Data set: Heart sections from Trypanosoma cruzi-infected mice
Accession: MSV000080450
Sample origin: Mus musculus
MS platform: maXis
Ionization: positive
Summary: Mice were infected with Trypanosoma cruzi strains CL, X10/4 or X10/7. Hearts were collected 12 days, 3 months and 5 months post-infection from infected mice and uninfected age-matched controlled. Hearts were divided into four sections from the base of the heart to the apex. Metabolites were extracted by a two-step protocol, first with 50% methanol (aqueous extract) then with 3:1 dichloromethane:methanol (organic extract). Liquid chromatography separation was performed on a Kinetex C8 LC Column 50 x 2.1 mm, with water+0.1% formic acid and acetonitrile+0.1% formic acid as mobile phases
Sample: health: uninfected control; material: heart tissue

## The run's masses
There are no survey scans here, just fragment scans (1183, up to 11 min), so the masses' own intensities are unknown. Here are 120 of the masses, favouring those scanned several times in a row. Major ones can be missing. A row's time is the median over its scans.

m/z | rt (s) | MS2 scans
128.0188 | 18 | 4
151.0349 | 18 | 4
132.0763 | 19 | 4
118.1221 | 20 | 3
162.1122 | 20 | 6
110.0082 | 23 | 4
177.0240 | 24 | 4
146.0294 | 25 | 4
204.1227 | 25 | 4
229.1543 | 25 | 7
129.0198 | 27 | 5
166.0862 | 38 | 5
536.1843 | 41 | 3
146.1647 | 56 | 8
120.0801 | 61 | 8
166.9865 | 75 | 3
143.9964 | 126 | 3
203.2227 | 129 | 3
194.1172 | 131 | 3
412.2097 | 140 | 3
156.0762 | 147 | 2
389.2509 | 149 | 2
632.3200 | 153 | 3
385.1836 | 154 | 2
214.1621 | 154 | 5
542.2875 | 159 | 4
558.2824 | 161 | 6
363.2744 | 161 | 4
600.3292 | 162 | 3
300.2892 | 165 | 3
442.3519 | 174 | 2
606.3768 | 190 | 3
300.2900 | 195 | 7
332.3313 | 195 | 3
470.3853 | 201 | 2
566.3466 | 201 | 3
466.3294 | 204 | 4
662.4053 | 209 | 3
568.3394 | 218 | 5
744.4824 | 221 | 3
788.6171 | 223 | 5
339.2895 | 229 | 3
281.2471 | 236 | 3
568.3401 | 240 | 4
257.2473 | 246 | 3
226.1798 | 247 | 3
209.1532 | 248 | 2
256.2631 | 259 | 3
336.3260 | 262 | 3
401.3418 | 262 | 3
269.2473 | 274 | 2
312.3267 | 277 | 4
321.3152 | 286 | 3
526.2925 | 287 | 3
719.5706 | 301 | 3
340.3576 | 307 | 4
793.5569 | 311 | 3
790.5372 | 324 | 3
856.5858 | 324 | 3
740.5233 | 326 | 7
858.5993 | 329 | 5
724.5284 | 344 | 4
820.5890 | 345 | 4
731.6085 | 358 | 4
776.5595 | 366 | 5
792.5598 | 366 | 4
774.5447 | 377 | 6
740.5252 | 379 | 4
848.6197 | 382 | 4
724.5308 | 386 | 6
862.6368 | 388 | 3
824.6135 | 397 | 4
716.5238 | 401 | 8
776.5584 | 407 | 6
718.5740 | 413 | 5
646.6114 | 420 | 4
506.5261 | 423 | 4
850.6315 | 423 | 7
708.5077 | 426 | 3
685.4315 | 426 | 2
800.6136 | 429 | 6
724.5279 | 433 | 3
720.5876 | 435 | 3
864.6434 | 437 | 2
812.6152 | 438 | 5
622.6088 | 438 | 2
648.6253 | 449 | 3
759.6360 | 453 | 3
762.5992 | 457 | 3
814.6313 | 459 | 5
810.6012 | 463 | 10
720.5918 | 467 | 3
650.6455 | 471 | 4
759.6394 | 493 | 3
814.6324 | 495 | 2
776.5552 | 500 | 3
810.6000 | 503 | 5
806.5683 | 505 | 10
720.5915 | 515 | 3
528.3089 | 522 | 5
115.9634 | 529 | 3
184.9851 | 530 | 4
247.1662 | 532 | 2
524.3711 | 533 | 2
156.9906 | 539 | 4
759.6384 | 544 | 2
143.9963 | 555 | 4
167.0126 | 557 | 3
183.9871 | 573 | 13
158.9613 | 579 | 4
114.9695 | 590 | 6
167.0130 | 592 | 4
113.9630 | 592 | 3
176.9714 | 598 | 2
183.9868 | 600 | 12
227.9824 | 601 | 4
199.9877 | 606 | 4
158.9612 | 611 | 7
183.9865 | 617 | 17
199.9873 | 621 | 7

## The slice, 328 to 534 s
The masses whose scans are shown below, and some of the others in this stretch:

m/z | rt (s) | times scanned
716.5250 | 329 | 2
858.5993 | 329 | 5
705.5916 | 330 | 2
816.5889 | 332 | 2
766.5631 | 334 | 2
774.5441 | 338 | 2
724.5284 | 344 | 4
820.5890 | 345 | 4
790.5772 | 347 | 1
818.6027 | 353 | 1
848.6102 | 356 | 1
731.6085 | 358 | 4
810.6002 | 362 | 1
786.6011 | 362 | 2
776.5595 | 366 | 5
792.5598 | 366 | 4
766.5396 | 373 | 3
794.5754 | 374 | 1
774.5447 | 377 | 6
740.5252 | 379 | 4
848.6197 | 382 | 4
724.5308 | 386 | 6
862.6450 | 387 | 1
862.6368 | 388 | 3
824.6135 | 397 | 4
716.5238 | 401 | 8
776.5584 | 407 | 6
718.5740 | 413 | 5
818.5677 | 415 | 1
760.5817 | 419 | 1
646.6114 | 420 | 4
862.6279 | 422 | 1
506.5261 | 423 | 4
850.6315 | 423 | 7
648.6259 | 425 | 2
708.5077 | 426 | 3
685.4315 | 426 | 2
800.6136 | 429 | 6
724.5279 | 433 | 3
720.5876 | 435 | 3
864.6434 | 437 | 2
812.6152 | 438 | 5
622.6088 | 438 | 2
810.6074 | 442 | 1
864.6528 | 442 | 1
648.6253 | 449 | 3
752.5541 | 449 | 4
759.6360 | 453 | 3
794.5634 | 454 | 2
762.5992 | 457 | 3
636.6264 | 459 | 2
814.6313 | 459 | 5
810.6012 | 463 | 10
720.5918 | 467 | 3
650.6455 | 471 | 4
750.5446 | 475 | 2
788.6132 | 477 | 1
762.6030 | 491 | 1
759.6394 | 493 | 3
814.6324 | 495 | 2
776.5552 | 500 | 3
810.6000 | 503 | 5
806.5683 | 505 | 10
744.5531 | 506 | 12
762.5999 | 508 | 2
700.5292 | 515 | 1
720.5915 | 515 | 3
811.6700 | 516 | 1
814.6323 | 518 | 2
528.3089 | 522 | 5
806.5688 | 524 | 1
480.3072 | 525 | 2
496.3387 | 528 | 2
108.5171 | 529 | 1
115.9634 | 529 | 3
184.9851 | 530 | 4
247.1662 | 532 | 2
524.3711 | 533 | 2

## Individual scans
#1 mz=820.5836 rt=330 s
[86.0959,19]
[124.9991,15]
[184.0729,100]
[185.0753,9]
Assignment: Ion formula C47H83NO8P+; adduct and structure open. Likely class: Glycerophospholipids.
Peak formulas, by exact mass: 86.0959 = C5H12N+

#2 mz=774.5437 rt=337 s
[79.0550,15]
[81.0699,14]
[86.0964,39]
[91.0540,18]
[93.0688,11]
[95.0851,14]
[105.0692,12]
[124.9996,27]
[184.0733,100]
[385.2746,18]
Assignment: Ion formula C45H77NO7P+; adduct and structure open. Likely class: Glycerophospholipids.
Peak formulas, by exact mass: 79.0550 = C6H7+; 81.0699 = C6H9+; 86.0964 = C5H12N+; 91.0540 = C7H7+; 93.0688 = C7H9+; 95.0851 = C7H11+; 105.0692 = C8H9+

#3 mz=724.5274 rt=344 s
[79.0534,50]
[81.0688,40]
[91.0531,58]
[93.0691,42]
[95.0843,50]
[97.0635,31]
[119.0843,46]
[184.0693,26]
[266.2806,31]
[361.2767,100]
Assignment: Ion formula C41H75NO7P+; adduct and structure open. Likely class: Glycerophospholipids.
Peak formulas, by exact mass: 79.0534 = C6H7+; 81.0688 = C6H9+; 91.0531 = C7H7+; 93.0691 = C7H9+; 95.0843 = C7H11+; 97.0635 = C6H9O+; 119.0843 = C9H11+; 266.2806 = C18H36N+

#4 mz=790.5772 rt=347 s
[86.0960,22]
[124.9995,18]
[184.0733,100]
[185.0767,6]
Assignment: Level 3: PC O-38:7 | C46H80NO7P | [M+H]+. Sum composition; the individual chains are not resolved.
Peak formulas, by exact mass: 86.0960 = C5H12N+

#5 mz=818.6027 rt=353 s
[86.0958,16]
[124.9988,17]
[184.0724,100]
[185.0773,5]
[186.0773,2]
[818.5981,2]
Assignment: Lipid: PC O-40:7 (C48H84NO7P, [M+H]+). Only the total of carbons and double bonds is known.
Peak formulas, by exact mass: 86.0958 = C5H12N+; 818.5981 = C48H85NO7P+ precursor

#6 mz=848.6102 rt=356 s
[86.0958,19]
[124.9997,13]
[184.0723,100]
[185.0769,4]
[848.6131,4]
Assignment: Ion formula C49H87NO8P+; adduct and structure open. Likely class: Glycerophospholipids.
Peak formulas, by exact mass: 86.0958 = C5H12N+; 848.6131 = C49H87NO8P+ precursor

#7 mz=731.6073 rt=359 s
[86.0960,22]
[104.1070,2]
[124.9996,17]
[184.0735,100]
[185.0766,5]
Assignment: sphingomyelin; SM 36:1;O2; C41H83N2O6P; [M+H]+. Only the total of carbons and double bonds is known.
Peak formulas, by exact mass: 86.0960 = C5H12N+

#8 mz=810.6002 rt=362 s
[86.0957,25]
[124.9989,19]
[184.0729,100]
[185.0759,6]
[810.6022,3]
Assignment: [M+H]+ of PC 38:4, C46H84NO8P (rule-based lipid annotation).
Peak formulas, by exact mass: 86.0957 = C5H12N+; 810.6022 = C46H85NO8P+ precursor

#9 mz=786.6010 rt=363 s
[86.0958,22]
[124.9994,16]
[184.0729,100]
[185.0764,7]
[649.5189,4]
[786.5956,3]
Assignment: Fragments are those of a phosphatidylcholine. Mass fits PC 36:2, C44H84NO8P, as [M+H]+. Only the total of carbons and double bonds is known.
Peak formulas, by exact mass: 86.0958 = C5H12N+

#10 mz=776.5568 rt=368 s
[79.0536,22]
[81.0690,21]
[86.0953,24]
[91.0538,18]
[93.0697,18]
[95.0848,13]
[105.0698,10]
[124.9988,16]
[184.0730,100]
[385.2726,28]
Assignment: Ion formula C45H79NO7P+; adduct and structure open. Likely class: Glycerophospholipids.
Peak formulas, by exact mass: 79.0536 = C6H7+; 81.0690 = C6H9+; 86.0953 = C5H12N+; 91.0538 = C7H7+; 93.0697 = C7H9+; 95.0848 = C7H11+; 105.0698 = C8H9+

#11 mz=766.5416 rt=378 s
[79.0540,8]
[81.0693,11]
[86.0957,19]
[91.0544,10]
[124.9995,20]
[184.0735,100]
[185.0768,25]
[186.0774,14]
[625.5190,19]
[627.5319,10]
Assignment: Ion formula probably C43H77NO8P+. A better scan would help confirm this.
Peak formulas, by exact mass: 79.0540 = C6H7+; 81.0693 = C6H9+; 86.0957 = C5H12N+; 91.0544 = C7H7+; 625.5190 = C41H69O4+; 627.5319 = C41H71O4+

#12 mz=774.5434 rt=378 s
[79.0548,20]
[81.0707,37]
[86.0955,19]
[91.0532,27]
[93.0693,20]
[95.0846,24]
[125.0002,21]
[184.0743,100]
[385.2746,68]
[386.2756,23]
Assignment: Ion formula C45H77NO7P+; adduct and structure open. Likely class: Glycerophospholipids.
Peak formulas, by exact mass: 79.0548 = C6H7+; 81.0707 = C6H9+; 86.0955 = C5H12N+; 91.0532 = C7H7+; 93.0693 = C7H9+; 95.0846 = C7H11+

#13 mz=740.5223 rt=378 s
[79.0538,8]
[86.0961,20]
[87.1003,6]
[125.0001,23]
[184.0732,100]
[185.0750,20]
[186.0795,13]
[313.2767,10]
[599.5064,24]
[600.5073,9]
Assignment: Ion formula C41H75NO8P+; adduct and structure open. Likely class: Glycerophospholipids.
Peak formulas, by exact mass: 79.0538 = C6H7+; 86.0961 = C5H12N+

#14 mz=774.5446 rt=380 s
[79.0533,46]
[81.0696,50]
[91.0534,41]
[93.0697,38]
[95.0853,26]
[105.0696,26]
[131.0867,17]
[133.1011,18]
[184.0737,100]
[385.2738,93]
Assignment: Ion formula probably C45H77NO7P+. Likely class: Glycerophospholipids.
Peak formulas, by exact mass: 79.0533 = C6H7+; 81.0696 = C6H9+; 91.0534 = C7H7+; 93.0697 = C7H9+; 95.0853 = C7H11+; 105.0696 = C8H9+; 133.1011 = C10H13+; 385.2738 = C25H37O3+

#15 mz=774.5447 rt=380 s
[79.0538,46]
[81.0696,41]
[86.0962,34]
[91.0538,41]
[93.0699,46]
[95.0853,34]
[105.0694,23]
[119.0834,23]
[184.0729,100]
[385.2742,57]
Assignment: Ion formula probably C45H77NO7P+. Likely class: Glycerophospholipids.
Peak formulas, by exact mass: 79.0538 = C6H7+; 81.0696 = C6H9+; 86.0962 = C5H12N+; 91.0538 = C7H7+; 93.0699 = C7H9+; 95.0853 = C7H11+; 105.0694 = C8H9+; 119.0834 = C9H11+

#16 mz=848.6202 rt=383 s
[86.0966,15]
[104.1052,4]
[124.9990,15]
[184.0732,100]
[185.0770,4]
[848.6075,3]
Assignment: C49H87NO8P+; most likely C49H86NO8P as [M+H]+. No structure assigned. Likely class: Glycerophospholipids.
Peak formulas, by exact mass: 86.0966 = C5H12N+; 848.6075 = C49H87NO8P+ precursor

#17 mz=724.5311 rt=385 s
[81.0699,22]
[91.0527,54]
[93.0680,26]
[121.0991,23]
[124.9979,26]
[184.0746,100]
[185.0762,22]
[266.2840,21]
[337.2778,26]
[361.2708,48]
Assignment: Ion formula probably C41H75NO7P+.
Peak formulas, by exact mass: 81.0699 = C6H9+; 91.0527 = C7H7+; 93.0680 = C7H9+; 121.0991 = C9H13+; 266.2840 = C18H36N+; 361.2708 = C23H37O3+

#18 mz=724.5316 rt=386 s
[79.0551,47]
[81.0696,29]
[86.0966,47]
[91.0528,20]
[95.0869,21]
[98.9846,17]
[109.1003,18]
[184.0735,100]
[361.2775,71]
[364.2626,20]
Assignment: Ion formula probably C41H75NO7P+. Likely class: Glycerophospholipids.
Peak formulas, by exact mass: 79.0551 = C6H7+; 81.0696 = C6H9+; 86.0966 = C5H12N+; 91.0528 = C7H7+; 98.9846 = H4O4P+; 109.1003 = C8H13+

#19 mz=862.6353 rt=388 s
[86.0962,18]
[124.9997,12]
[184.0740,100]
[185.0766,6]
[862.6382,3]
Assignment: [M+H]+ of PC 42:6, C50H88NO8P (rule-based lipid annotation). Sum composition; the individual chains are not resolved.
Peak formulas, by exact mass: 86.0962 = C5H12N+

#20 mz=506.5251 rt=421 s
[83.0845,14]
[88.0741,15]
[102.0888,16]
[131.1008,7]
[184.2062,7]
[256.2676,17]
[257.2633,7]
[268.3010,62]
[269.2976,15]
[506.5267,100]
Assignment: C34H68NO+; most likely C34H67NO as [M+H]+. No structure assigned. A better scan would help confirm this.
Structure candidates for C34H67NO [M+H]+, most likely first: N-[(Z)-octadec-9-enyl]hexadecanamide, CCCCCCCCC=CCCCCCCCCNC(=O)CCCCCCCCCCCCCCC, p=31%; something else, p=69%
Peak formulas, by exact mass: 83.0845 = C6H11+; 88.0741 = C4H10NO+; 184.2062 = C12H26N+; 268.3010 = C18H38N+; 506.5267 = C34H68NO+ precursor

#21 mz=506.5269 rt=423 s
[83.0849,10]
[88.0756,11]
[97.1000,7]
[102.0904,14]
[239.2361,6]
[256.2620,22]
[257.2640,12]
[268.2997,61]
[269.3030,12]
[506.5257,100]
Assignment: Tentatively N-[(Z)-octadec-9-enyl]hexadecanamide, CCCCCCCCC=CCCCCCCCCNC(=O)CCCCCCCCCCCCCCC or a related isomer (C34H67NO, [M+H]+).
Peak formulas, by exact mass: 83.0849 = C6H11+; 88.0756 = C4H10NO+; 97.1000 = C7H13+; 102.0904 = C5H12NO+; 239.2361 = C16H31O+; 256.2620 = C16H34NO+; 268.2997 = C18H38N+; 506.5257 = C34H68NO+ precursor

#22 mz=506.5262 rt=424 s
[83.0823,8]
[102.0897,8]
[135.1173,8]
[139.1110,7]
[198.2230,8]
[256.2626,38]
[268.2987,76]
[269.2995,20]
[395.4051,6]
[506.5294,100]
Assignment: C34H68NO+; most likely C34H67NO as [M+H]+. No structure assigned. A better scan would help confirm this.
Structure candidates for C34H67NO [M+H]+, most likely first: N-[(Z)-octadec-9-enyl]hexadecanamide, CCCCCCCCC=CCCCCCCCCNC(=O)CCCCCCCCCCCCCCC, p=33%; something else, p=67%
Peak formulas, by exact mass: 102.0897 = C5H12NO+; 135.1173 = C10H15+; 139.1110 = C9H15O+; 256.2626 = C16H34NO+; 268.2987 = C18H38N+; 506.5294 = C34H68NO+ precursor

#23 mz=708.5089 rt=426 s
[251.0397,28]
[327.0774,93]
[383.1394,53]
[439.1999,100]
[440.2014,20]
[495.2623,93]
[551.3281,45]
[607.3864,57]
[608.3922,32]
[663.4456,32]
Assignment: Losses from the precursor: C2H7N to 663.4456.

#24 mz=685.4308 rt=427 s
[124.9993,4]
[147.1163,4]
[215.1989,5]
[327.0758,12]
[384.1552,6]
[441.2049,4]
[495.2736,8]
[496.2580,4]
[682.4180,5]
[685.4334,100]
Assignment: Ion formula probably C42H63NaO4P+. This ion alone may not settle the call.

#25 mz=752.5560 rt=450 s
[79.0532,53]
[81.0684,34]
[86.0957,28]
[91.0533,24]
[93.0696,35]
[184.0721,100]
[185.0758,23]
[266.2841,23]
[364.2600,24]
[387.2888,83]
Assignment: Ion formula probably C43H79NO7P+. Likely class: Glycerophospholipids.
Peak formulas, by exact mass: 79.0532 = C6H7+; 81.0684 = C6H9+; 86.0957 = C5H12N+; 91.0533 = C7H7+; 93.0696 = C7H9+; 266.2841 = C18H36N+; 387.2888 = C25H39O3+

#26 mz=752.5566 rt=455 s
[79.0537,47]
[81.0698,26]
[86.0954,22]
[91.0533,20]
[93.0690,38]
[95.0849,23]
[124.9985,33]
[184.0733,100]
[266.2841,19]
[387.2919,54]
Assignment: Ion formula probably C43H79NO7P+. Likely class: Glycerophospholipids.
Peak formulas, by exact mass: 79.0537 = C6H7+; 81.0698 = C6H9+; 86.0954 = C5H12N+; 91.0533 = C7H7+; 93.0690 = C7H9+; 95.0849 = C7H11+; 266.2841 = C18H36N+

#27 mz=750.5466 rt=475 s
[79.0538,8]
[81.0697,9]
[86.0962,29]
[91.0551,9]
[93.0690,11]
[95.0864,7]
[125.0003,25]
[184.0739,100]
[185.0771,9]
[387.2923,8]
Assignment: Ion formula probably C43H77NO7P+.
Peak formulas, by exact mass: 79.0538 = C6H7+; 81.0697 = C6H9+; 86.0962 = C5H12N+; 91.0551 = C7H7+; 93.0690 = C7H9+; 95.0864 = C7H11+

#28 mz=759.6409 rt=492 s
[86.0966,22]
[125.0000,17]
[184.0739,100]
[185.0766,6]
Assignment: Likely the lipid SM 38:1;O2 (C43H87N2O6P, [M+H]+). A better scan would help confirm this.
Peak formulas, by exact mass: 86.0966 = C5H12N+

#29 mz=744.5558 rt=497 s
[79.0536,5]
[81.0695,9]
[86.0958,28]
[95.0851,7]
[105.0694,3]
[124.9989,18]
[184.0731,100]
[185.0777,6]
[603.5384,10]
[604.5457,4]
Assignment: Ion formula probably C41H79NO8P+. A better scan would help confirm this.
Peak formulas, by exact mass: 79.0536 = C6H7+; 81.0695 = C6H9+; 86.0958 = C5H12N+; 95.0851 = C7H11+

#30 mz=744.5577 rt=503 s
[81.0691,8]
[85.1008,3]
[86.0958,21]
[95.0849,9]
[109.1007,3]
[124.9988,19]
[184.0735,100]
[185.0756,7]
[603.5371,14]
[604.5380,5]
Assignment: Ion formula probably C41H79NO8P+. A better scan would help confirm this.
Peak formulas, by exact mass: 81.0691 = C6H9+; 86.0958 = C5H12N+; 95.0849 = C7H11+

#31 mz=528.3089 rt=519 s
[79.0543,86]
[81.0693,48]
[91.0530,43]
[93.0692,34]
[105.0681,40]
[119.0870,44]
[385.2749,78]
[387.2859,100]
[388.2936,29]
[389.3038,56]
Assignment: Ion formula C27H47NO7P+; adduct and structure open. Likely class: Glycerophospholipids. A better scan would help confirm this.
Peak formulas, by exact mass: 79.0543 = C6H7+; 81.0693 = C6H9+; 91.0530 = C7H7+; 93.0692 = C7H9+; 105.0681 = C8H9+; 385.2749 = C25H37O3+; 387.2859 = C25H39O3+; 388.2936 = C21H43NO3P+; 389.3038 = C25H41O3+

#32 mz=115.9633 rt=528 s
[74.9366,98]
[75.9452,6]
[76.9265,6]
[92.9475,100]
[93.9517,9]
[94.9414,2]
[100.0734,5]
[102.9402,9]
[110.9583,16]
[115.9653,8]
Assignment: Likely inorganic or metal-containing ion.

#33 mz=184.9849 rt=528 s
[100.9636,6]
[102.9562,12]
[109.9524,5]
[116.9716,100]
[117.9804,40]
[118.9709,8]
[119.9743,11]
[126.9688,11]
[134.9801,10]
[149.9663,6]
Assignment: Likely inorganic or metal-containing ion.

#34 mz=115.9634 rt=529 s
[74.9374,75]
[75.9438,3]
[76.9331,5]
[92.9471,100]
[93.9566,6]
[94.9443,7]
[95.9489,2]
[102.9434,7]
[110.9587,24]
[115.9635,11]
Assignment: Likely inorganic or metal-containing ion.

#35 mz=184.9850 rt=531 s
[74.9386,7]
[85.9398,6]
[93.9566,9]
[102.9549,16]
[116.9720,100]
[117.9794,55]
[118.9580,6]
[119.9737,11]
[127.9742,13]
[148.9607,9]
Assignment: Likely inorganic or metal-containing ion. A better scan would help confirm this.

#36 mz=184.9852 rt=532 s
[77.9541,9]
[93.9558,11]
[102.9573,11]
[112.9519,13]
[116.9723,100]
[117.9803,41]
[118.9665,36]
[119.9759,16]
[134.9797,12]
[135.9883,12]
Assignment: Likely inorganic or metal-containing ion.

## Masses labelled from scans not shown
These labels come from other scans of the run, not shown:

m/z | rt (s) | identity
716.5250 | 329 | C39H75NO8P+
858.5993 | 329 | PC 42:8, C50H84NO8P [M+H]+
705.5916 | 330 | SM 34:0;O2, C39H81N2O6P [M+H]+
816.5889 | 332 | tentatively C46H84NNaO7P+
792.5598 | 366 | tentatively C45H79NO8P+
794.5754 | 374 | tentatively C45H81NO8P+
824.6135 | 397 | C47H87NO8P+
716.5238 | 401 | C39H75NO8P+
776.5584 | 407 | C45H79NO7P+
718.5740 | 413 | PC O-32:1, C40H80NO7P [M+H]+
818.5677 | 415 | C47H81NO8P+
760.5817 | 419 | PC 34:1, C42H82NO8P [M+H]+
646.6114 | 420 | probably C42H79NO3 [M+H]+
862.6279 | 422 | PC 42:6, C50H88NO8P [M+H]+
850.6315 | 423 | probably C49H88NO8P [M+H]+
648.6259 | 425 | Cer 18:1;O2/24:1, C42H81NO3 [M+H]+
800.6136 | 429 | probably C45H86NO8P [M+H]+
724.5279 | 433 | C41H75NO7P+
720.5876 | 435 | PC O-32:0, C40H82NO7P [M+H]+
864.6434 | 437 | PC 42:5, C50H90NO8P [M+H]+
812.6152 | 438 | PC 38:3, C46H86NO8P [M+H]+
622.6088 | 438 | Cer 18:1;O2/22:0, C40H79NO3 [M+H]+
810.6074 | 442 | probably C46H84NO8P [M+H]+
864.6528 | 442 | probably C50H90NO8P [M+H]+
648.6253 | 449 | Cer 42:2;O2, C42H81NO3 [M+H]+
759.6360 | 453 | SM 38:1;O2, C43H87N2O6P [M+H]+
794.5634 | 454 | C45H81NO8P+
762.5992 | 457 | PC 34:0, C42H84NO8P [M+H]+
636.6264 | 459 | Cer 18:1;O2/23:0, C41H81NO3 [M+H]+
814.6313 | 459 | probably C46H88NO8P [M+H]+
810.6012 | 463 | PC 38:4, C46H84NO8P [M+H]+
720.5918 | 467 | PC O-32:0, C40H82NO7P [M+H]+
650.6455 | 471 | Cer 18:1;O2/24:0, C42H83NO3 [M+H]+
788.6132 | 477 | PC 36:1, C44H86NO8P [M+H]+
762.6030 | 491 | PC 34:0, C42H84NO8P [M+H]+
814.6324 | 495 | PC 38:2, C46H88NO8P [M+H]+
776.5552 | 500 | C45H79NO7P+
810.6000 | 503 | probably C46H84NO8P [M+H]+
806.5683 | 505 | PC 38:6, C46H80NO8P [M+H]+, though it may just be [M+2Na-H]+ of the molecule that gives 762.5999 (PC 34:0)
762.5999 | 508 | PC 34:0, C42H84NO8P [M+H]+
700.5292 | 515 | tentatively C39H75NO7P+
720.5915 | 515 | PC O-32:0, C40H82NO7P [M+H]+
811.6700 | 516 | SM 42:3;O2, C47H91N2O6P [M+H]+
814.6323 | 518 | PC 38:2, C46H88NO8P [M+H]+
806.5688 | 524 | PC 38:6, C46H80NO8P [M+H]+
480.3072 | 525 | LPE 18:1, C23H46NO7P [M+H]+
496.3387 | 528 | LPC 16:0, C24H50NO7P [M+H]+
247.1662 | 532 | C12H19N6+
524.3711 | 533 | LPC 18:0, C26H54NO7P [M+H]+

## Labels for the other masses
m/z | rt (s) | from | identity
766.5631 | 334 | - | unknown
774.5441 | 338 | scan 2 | C45H77NO7P+
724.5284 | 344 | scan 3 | C41H75NO7P+
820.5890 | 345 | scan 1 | C47H83NO8P+
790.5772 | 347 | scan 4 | PC O-38:7, C46H80NO7P [M+H]+
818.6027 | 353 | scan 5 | PC O-40:7, C48H84NO7P [M+H]+
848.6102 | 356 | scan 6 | C49H87NO8P+
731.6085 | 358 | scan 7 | SM 36:1;O2, C41H83N2O6P [M+H]+
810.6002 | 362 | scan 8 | PC 38:4, C46H84NO8P [M+H]+
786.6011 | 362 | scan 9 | PC 36:2, C44H84NO8P [M+H]+
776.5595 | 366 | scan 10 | C45H79NO7P+
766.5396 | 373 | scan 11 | tentatively C43H77NO8P+
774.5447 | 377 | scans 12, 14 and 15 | C45H77NO7P+
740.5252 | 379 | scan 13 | C41H75NO8P+
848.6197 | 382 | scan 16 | probably C49H86NO8P [M+H]+
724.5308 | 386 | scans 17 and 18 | tentatively C41H75NO7P+
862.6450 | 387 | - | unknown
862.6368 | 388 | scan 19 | PC 42:6, C50H88NO8P [M+H]+
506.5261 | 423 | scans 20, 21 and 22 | tentatively N-[(Z)-octadec-9-enyl]hexadecanamide or an isomer, C34H67NO [M+H]+
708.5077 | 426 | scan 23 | unknown
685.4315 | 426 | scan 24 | tentatively C42H63NaO4P+
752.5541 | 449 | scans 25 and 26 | tentatively C43H79NO7P+
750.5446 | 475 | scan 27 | tentatively C43H77NO7P+
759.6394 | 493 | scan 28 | likely SM 38:1;O2, C43H87N2O6P [M+H]+
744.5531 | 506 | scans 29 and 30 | tentatively C41H79NO8P+
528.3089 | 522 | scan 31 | probably C27H47NO7P+
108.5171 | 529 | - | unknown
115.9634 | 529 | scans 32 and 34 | probably an inorganic or metal-containing ion
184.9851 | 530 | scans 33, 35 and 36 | probably an inorganic or metal-containing ion